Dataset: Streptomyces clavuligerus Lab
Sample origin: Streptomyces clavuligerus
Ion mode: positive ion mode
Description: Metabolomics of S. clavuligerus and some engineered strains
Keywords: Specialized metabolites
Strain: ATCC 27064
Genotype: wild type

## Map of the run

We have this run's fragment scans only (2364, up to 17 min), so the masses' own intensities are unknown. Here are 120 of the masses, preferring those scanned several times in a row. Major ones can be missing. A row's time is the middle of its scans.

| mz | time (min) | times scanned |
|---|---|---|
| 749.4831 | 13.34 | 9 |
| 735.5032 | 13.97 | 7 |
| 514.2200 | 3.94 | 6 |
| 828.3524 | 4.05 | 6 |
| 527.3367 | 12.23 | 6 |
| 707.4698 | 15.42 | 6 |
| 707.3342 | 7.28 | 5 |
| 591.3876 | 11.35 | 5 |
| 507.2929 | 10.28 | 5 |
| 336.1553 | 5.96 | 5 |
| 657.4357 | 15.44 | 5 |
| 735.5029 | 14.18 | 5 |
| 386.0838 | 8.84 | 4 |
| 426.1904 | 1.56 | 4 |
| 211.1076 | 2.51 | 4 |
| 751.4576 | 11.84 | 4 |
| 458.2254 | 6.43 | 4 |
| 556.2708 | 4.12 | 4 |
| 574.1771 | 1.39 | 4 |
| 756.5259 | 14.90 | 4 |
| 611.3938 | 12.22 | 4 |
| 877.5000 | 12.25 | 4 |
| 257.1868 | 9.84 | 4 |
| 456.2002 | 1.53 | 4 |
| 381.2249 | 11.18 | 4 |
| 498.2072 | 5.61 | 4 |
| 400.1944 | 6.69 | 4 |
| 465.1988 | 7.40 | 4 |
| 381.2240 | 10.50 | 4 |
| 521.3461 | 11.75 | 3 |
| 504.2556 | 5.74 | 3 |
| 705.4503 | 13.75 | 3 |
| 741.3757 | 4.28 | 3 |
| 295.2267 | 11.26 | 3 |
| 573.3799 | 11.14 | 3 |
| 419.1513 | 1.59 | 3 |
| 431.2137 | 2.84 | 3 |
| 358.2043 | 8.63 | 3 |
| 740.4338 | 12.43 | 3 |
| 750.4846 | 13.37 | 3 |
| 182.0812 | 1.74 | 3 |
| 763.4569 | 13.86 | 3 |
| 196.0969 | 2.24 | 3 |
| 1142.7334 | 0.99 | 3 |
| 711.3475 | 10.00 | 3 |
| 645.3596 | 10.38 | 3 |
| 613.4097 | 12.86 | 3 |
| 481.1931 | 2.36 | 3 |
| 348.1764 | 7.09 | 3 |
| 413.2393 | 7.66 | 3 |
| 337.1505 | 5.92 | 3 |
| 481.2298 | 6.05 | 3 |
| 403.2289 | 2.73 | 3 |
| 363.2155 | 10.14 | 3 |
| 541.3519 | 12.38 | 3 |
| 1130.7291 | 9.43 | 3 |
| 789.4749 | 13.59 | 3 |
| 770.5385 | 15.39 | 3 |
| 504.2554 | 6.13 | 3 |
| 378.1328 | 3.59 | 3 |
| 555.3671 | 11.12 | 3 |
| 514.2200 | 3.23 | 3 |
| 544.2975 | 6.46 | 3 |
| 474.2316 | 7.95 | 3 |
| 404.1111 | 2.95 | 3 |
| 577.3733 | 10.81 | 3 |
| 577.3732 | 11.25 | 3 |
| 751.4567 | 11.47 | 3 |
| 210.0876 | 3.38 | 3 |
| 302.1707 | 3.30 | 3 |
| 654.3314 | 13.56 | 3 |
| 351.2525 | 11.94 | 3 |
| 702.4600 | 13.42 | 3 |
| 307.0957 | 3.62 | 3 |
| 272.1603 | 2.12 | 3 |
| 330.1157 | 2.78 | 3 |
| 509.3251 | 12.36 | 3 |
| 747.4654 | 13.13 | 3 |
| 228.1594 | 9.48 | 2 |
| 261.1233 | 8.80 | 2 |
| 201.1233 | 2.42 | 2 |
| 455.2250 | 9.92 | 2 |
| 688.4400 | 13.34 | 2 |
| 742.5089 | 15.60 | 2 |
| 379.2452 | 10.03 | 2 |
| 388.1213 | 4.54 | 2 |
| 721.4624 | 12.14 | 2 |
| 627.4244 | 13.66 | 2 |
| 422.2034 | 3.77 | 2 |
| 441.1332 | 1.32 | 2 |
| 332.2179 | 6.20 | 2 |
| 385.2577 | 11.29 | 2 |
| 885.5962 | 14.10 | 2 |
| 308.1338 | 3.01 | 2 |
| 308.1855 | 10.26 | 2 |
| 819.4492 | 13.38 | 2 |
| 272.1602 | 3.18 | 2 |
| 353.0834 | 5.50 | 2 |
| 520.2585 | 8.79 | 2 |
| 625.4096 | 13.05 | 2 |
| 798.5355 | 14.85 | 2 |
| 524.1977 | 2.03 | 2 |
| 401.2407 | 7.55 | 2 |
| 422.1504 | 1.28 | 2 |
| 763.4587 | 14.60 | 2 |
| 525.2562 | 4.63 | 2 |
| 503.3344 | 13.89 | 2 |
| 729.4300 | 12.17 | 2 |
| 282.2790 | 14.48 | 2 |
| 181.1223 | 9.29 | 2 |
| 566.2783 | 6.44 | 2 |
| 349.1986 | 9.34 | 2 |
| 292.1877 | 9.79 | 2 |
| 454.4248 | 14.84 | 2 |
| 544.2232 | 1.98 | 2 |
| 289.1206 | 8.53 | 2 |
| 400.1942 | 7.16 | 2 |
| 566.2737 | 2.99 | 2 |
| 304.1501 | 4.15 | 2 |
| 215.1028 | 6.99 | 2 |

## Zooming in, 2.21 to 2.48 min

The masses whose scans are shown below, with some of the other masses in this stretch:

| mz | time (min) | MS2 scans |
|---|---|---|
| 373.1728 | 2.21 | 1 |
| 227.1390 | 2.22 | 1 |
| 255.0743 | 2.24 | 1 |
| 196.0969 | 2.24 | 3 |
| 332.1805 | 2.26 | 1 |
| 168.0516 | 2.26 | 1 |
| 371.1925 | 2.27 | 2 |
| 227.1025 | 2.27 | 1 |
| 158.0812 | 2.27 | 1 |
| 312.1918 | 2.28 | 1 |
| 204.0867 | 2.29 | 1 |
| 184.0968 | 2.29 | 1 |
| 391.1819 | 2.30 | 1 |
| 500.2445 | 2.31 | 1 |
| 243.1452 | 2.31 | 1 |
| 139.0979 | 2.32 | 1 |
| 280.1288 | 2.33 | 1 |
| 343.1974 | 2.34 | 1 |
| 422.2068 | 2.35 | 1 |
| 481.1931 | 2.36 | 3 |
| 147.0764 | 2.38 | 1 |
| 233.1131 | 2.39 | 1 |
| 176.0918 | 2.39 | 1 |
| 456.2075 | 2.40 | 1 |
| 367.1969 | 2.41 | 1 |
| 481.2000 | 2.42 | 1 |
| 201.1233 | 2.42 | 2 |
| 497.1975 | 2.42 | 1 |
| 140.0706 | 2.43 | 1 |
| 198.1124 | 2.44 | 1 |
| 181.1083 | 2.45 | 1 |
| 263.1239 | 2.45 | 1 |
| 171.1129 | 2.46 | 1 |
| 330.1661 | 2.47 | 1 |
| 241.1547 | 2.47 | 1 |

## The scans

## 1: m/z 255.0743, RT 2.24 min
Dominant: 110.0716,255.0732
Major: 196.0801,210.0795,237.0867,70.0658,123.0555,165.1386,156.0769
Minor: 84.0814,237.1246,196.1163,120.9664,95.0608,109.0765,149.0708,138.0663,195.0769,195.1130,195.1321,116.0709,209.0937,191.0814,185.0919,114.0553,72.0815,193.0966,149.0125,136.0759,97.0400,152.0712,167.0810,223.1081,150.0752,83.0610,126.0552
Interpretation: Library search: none. No confident formula. Low-mass fragments fit 156.0769 C6H10N3O2+, 123.0555 C6H7N2O+, 110.0716 C5H8N3+, 95.0608 C5H7N2+, 84.0814 C5H10N+. Commonly read as 110.0716 (histidine immonium), 84.0814 (lysine or pipecolate immonium), though other structures fit.

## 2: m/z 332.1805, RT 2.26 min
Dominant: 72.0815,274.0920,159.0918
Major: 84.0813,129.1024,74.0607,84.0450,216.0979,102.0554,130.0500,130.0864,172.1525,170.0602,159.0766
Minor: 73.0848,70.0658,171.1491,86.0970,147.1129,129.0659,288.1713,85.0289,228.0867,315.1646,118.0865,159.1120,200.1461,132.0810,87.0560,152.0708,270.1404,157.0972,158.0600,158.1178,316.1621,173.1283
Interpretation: Best ion formula, uncertain: C14H26N3O6+. This scan alone may not settle the call. (p = 0.57).
Candidates for C14H25N3O6 [M+H]+, with the chance of each: 0.07 Val-Val-Asp, CC(C)C(N)C(=O)NC(C(=O)NC(CC(=O)O)C(=O)O)C(C)C; 0.03 Val-Asp-Val, CC(C)C(N)C(=O)NC(CC(=O)O)C(=O)NC(C(=O)O)C(C)C; 0.90 something else

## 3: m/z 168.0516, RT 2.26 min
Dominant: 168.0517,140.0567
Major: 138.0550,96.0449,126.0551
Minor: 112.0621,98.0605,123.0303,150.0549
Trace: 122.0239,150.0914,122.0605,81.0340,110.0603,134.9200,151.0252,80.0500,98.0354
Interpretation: Likely formula C5H5N5O2 ([M+H]+, ion C5H6N5O2+).

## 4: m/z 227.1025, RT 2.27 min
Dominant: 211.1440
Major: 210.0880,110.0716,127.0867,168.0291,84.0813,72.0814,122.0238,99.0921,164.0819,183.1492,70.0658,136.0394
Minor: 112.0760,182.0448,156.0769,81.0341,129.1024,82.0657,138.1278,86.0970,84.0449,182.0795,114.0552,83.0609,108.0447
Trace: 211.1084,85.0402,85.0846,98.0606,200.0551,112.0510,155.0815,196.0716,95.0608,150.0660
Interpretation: The ion is C10H15N2O4+. This scan alone may not settle the call. (p = 0.96)

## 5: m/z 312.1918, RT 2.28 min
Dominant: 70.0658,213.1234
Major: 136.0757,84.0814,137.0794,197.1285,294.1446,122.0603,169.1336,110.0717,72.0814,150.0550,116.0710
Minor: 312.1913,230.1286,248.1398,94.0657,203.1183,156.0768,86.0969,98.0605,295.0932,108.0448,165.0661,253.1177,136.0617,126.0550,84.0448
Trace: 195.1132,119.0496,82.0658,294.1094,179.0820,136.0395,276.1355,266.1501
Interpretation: Assigned product ions: 213.1234 C10H17N2O3+, 136.0757 C8H10NO+, 70.0658 C4H8N+. [M+H]+ of C15H25N3O4; a weak lead is Val-pro-pro, CC(C)C(N)C(=O)N1CCCC1C(=O)N1CCCC1C(=O)O or something close to it. (p = 0.67) Likely class: Polypeptides.

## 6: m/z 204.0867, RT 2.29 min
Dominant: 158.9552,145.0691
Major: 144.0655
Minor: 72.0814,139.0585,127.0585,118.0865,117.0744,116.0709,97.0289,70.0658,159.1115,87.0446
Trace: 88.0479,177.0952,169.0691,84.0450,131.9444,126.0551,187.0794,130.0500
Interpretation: Likely formula C8H13NO5 ([M+H]+, ion C8H14NO5+). Some main peaks are unassigned, so the spectrum may be mixed.

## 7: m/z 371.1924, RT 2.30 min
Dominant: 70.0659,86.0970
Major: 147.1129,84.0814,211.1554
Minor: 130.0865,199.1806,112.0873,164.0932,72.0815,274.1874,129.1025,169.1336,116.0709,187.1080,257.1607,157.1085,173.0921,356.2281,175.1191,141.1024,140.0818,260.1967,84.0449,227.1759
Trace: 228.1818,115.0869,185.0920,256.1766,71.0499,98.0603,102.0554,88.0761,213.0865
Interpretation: Best ion formula, uncertain: C16H27N4O6+. The call may need more than this one scan. (p = 0.57)

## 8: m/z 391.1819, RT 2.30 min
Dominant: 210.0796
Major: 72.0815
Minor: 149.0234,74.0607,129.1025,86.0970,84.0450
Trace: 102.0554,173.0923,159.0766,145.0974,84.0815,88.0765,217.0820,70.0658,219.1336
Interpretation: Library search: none. No confident formula. Low-mass fragments fit 129.1025 C6H13N2O+, 86.0970 C5H12N+.

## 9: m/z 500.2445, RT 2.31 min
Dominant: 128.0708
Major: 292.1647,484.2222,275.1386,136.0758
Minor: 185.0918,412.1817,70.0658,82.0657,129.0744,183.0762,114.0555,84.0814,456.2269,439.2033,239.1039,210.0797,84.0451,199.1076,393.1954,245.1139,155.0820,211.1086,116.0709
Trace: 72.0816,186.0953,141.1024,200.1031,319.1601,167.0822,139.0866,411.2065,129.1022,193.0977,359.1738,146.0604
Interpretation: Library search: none. No confident formula. Low-mass fragments fit 155.0820 C7H11N2O2+, 136.0758 C8H10NO+, 128.0708 C6H10NO2+, 114.0555 C5H8NO2+, 82.0657 C5H8N+. Commonly read as 136.0758 (tyrosine immonium), though other structures fit.

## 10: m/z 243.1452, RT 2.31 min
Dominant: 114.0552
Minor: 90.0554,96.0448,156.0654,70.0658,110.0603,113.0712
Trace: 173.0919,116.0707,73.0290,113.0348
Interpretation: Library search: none. Formula candidates: C10H19N4O3+, score 0.51. The first would be C10H18N4O3 as [M+H]+. Low-mass fragments fit 156.0654 C7H10NO3+, 114.0552 C5H8NO2+, 110.0603 C6H8NO+, 96.0448 C5H6NO+, 90.0554 C3H8NO2+.

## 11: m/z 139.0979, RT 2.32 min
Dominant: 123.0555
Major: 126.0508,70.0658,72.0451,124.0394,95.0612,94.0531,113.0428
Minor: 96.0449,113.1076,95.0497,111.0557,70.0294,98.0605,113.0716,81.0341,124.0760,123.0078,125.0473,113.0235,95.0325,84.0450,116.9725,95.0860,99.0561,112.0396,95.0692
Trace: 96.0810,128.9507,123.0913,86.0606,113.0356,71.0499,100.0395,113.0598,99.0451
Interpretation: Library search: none. No confident formula. Low-mass fragments fit 124.0760 C7H10NO+, 98.0605 C5H8NO+, 96.0449 C5H6NO+, 95.0497 C6H7O+, 81.0341 C5H5O+.

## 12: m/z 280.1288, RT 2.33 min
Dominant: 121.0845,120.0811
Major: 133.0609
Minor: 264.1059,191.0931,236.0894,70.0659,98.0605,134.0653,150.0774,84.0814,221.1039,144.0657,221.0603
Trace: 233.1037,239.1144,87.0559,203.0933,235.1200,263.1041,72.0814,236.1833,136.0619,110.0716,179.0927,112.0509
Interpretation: [M+H]+ of C13H17N3O4; a weak lead is Phe-Asn, NC(=O)CC(NC(=O)C(N)Cc1ccccc1)C(=O)O or something close to it. (p = 0.51).
Candidates for C13H17N3O4 [M+H]+, with the chance of each: 0.41 Phe-Asn, NC(=O)CC(NC(=O)C(N)Cc1ccccc1)C(=O)O; 0.59 something else

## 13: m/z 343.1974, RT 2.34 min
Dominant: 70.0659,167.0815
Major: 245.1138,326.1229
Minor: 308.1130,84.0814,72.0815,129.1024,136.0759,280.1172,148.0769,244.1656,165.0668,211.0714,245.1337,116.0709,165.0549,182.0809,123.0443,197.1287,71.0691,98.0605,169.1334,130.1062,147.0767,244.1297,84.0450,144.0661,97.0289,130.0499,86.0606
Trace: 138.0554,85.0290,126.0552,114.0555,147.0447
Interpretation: Best ion formula, uncertain: C15H27N4O5+. The call may need more than this one scan. (p = 0.65).
Candidates for C15H26N4O5 [M+H]+, with the chance of each: 0.08 Leu-Asn-Pro, CC(C)CC(N)C(=O)NC(CC(N)=O)C(=O)N1CCCC1C(=O)O; 0.04 Ile-Asn-Pro, CCC(C)C(N)C(=O)NC(CC(N)=O)C(=O)N1CCCC1C(=O)O; 0.88 something else

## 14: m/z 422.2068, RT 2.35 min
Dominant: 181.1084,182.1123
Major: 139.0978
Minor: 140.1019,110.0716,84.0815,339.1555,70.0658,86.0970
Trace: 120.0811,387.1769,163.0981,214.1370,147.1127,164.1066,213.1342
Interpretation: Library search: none. Formula candidates: C16H32N5O6S+, score 0.09. Low-mass fragments fit 139.0978 C6H11N4+, 110.0716 C5H8N3+, 86.0970 C5H12N+.

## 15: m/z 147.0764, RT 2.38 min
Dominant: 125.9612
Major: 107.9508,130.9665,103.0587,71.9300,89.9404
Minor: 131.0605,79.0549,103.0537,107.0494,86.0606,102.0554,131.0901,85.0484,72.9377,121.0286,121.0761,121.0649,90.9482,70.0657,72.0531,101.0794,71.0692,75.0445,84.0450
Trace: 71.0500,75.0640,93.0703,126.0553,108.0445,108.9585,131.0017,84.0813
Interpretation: Fragments: 102.0554 C4H8NO2+, 86.0606 C4H8NO+, 70.0657 C4H8N+. Best ion formula, uncertain: C5H11N2O3+. Some main peaks are unassigned, so the spectrum may be mixed.

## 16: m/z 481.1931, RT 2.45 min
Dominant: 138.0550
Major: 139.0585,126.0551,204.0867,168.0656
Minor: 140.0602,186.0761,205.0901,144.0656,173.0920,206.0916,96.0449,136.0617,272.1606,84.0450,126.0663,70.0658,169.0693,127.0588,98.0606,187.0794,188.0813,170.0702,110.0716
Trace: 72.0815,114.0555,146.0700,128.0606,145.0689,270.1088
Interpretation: Best ion formula, uncertain: C19H31N2O12+. What was isolated is the M+2 isotope of that ion. (p = 0.57)

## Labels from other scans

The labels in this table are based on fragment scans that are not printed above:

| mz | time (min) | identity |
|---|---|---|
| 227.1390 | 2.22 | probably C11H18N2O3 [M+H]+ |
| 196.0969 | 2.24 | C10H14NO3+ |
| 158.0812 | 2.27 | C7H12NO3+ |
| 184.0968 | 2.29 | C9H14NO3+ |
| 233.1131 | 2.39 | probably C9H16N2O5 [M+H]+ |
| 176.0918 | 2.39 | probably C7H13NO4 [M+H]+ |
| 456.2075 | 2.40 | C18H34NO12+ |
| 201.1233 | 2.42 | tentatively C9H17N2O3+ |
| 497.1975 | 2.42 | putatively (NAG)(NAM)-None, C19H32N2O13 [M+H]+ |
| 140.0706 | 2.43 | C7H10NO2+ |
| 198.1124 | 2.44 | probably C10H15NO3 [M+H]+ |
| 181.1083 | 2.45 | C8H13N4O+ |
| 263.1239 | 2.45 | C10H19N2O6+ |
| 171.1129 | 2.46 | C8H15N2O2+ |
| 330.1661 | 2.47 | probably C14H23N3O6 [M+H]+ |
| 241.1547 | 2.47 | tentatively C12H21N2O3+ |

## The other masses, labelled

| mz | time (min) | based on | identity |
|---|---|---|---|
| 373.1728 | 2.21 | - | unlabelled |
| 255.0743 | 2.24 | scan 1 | unlabelled |
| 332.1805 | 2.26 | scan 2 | tentatively C14H26N3O6+ |
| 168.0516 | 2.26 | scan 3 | probably C5H5N5O2 [M+H]+ |
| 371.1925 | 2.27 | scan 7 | tentatively C16H27N4O6+ |
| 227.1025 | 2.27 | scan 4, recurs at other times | probably C10H15N2O4+ (perhaps background, or a peak's tail) |
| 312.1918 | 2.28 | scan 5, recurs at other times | tentatively Val-pro-pro or an isomer, C15H25N3O4 [M+H]+ (perhaps background, or a peak's tail) |
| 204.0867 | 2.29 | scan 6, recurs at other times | probably C8H13NO5 [M+H]+ (the spectrum may be mixed) (perhaps background, or a peak's tail) |
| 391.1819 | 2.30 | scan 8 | unlabelled |
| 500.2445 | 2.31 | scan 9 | unlabelled |
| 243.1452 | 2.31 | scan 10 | unlabelled |
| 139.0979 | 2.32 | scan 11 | unlabelled |
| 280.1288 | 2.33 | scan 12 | tentatively Phe-Asn or an isomer, C13H17N3O4 [M+H]+ |
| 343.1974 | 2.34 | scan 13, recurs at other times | tentatively C15H27N4O5+ (perhaps background, or a peak's tail) |
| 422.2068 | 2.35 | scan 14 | unlabelled |
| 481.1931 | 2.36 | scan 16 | perhaps an isotope peak of C19H31N2O12+ |
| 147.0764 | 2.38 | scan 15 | tentatively C5H11N2O3+ (the spectrum may be mixed) |
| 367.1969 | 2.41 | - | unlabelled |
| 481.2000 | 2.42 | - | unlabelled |